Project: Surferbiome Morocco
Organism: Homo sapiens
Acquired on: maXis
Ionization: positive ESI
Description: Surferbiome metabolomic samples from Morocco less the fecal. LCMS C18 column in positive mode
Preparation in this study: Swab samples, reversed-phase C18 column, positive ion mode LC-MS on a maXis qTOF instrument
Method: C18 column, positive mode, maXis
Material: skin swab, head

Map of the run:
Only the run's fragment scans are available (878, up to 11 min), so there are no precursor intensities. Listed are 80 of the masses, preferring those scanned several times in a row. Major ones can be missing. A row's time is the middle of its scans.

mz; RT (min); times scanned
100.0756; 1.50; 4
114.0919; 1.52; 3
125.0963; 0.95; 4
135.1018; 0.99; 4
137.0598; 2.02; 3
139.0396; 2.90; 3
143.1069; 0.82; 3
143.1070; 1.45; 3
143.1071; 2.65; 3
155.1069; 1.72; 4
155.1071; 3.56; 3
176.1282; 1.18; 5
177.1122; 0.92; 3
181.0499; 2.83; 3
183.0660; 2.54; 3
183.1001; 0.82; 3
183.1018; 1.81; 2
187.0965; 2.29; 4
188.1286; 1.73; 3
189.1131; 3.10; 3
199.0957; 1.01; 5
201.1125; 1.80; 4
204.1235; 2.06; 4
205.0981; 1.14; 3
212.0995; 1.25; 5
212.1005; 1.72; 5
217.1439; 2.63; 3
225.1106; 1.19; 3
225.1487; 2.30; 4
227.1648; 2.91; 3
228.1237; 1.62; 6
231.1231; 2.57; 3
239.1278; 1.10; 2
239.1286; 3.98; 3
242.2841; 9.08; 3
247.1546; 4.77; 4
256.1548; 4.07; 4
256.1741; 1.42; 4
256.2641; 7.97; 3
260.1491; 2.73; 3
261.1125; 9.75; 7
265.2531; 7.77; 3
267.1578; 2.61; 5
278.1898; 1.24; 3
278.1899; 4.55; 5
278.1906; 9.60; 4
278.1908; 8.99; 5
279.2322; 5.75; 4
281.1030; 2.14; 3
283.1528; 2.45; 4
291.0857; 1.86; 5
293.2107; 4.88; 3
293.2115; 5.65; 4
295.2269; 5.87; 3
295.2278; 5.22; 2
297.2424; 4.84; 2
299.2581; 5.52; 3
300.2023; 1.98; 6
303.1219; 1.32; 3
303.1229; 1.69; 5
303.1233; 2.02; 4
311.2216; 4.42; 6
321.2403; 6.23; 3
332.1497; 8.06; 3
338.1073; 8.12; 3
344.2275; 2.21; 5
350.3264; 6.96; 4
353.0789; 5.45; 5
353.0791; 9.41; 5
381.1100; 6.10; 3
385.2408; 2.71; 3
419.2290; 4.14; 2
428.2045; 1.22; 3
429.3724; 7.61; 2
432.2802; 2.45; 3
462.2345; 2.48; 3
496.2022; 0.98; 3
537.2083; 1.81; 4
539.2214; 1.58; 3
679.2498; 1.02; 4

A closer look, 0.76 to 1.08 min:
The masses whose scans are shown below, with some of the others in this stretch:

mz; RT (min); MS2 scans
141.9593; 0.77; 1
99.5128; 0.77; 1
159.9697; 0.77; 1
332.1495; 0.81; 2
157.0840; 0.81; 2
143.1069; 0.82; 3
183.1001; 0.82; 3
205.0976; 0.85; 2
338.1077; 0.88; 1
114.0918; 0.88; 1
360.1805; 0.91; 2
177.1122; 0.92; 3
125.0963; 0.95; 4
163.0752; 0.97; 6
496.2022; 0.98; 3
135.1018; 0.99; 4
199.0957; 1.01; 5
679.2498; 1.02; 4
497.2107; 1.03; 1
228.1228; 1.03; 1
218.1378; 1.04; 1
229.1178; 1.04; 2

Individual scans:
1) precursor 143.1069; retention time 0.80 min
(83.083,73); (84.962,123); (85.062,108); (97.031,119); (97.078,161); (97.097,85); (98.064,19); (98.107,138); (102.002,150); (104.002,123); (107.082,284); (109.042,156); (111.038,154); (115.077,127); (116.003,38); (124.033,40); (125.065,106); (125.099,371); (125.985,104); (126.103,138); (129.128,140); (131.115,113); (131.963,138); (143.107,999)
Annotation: Fragment formulas: 125.099 C8H13O+, 115.077 C6H11O2+. Ion formula C8H15O2+; adduct and structure open.

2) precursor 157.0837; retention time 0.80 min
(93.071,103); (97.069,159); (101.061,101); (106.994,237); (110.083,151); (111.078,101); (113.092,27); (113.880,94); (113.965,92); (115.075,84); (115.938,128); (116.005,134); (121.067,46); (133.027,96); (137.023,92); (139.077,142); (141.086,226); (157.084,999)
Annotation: Precursor loses CH2O2 to 111.078. Tentative composition C6H14NaO3+. Another ion of the same compound would help confirm this.

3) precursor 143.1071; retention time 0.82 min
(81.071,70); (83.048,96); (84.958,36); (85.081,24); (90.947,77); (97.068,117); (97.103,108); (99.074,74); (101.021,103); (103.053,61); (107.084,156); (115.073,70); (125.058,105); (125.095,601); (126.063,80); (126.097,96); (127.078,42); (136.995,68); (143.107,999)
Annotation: Precursor loses H2O to 125.095. Fragments: 125.095 C8H13O+, 97.103 C7H13+, 83.048 C5H7O+, 81.071 C6H9+. Likely formula C8H14O2 ([M+H]+, ion C8H15O2+).

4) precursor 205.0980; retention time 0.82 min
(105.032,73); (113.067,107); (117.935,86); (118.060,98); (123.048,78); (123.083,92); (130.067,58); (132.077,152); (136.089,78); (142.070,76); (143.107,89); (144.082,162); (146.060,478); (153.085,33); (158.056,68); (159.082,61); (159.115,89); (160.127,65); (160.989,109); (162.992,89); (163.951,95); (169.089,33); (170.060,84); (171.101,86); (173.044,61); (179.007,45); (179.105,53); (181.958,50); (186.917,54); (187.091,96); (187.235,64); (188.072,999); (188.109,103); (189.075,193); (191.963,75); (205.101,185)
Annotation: Precursor loses NH3 to 188.072. Fragment formulas: 188.072 C11H10NO2+, 146.060 C9H8NO+. [M+H]+ of C11H12N2O2; best candidate, uncertain: 2-(1H-indol-3-ylmethylamino)acetic acid, O=C(O)CNCc1c[nH]c2ccccc12.
Chance of each structure for C11H12N2O2 [M+H]+:
- 0.60 2-(1H-indol-3-ylmethylamino)acetic acid, O=C(O)CNCc1c[nH]c2ccccc12
- 0.08 Tryptophan, NC(Cc1c[nH]c2ccccc12)C(=O)O
- 0.32 none of these

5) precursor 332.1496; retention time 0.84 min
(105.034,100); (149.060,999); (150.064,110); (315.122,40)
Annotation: Fragments: 149.060 C9H9O2+, 105.034 C7H5O+. Likely Diethylene glycol dibenzoate, O=C(OCCOCCOC(=O)c1ccccc1)c1ccccc1 or a close isomer (C18H18O5, [M+NH4]+). Class: Benzene and substituted derivatives.
Chance of each structure for C18H18O5 [M+NH4]+:
- 0.47 Diethylene glycol dibenzoate, O=C(OCCOCCOC(=O)c1ccccc1)c1ccccc1
- 0.53 none of these

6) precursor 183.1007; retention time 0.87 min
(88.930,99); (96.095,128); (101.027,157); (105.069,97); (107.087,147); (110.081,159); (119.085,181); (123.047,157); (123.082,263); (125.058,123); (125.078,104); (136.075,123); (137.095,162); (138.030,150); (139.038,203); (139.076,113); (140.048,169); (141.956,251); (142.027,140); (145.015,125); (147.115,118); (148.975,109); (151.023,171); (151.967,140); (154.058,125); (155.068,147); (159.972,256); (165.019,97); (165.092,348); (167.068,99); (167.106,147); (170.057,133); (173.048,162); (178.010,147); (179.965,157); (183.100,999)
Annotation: Precursor loses H2O to 165.092, C2H4 to 155.068, CH2O2 to 137.095, CH2O2 + H2O to 119.085.

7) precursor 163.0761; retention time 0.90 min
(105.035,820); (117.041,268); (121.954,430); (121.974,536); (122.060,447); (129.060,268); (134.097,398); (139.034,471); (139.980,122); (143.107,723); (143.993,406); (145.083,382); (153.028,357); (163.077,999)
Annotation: Tentative composition C10H11O2+. Some main peaks are unassigned, so the spectrum may be mixed.

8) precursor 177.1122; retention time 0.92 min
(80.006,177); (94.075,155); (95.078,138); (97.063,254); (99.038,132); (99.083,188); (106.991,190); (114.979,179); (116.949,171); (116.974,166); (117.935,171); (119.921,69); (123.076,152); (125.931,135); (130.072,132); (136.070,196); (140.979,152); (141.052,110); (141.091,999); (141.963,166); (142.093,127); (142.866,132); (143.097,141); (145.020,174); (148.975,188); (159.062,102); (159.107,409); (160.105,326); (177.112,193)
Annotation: Precursor loses 2 H2O to 141.091. Ion formula C8H17O4+; adduct and structure open. A better scan would help confirm this. Some main peaks are unassigned, so the spectrum may be mixed.

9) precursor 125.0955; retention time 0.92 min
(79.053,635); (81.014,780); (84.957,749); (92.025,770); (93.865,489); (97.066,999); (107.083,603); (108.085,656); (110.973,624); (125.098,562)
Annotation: Precursor loses C2H6O to 79.053. Tentative composition C8H13O+. A better scan would help confirm this.

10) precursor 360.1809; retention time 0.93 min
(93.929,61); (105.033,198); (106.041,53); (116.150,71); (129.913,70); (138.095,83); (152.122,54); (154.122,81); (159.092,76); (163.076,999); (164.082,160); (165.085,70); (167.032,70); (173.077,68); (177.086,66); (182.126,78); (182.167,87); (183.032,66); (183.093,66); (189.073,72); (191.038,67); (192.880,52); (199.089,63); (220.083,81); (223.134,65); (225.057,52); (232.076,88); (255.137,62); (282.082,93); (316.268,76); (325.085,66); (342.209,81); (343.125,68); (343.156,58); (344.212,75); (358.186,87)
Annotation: Tentative composition C20H26NO5+. A better scan would help confirm this.

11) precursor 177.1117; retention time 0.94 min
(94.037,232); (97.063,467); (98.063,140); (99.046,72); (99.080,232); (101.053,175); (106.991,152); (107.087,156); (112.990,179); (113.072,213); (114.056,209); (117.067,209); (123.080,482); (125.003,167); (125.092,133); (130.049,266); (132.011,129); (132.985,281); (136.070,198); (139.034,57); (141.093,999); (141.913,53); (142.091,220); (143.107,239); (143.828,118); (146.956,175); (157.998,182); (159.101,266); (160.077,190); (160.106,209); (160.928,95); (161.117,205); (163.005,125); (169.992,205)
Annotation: Precursor loses H2O to 159.101, 3 H2O to 123.080. Ion formula C8H17O4+; adduct and structure open. A better scan would help confirm this. Some main peaks are unassigned, so the spectrum may be mixed.

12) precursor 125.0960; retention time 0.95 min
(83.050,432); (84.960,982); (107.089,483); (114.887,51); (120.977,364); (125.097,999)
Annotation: Precursor loses C3H6 to 83.050. Ion formula C8H13O+; adduct and structure open. A better scan would help confirm this.

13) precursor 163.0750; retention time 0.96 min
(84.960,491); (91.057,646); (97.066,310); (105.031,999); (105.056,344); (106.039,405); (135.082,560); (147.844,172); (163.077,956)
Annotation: Tentative composition C10H11O2+. A better scan would help confirm this. Some main peaks are unassigned, so the spectrum may be mixed.

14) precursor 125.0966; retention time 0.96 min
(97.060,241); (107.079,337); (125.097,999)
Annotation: Tentative composition C8H13O+. A better scan would help confirm this.

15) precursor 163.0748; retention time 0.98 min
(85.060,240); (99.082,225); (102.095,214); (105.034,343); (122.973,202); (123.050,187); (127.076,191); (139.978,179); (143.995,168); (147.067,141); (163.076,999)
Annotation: Tentative composition C10H11O2+. A better scan would help confirm this.

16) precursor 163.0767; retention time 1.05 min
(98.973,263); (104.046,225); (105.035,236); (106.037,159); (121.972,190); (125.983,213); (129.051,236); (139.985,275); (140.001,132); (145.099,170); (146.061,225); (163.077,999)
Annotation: Tentative composition C10H11O2+. A better scan would help confirm this. Some main peaks are unassigned, so the spectrum may be mixed.

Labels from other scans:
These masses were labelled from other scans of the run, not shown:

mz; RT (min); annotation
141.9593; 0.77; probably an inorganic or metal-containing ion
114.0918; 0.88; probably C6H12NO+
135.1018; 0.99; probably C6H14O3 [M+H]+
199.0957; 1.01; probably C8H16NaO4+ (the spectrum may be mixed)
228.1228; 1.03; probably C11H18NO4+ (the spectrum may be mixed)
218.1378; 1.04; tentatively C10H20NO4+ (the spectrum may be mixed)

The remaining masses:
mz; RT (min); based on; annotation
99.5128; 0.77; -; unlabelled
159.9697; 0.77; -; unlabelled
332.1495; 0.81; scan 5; likely Diethylene glycol dibenzoate or an isomer, C18H18O5 [M+NH4]+, usually a lab contaminant
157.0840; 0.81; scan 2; tentatively C6H14NaO3+
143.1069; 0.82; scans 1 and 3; probably C8H14O2 [M+H]+
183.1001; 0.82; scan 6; unlabelled
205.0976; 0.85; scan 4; tentatively 2-(1H-indol-3-ylmethylamino)acetic acid, C11H12N2O2 [M+H]+
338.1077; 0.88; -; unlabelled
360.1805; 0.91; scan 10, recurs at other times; tentatively C20H26NO5+ (perhaps background, or a peak's tail)
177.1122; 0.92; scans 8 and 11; probably C8H17O4+ (the spectrum may be mixed)
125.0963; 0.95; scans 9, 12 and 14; tentatively C8H13O+
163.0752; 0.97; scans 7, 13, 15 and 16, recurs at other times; tentatively C10H11O2+ (the spectrum may be mixed) (perhaps background, or a peak's tail)
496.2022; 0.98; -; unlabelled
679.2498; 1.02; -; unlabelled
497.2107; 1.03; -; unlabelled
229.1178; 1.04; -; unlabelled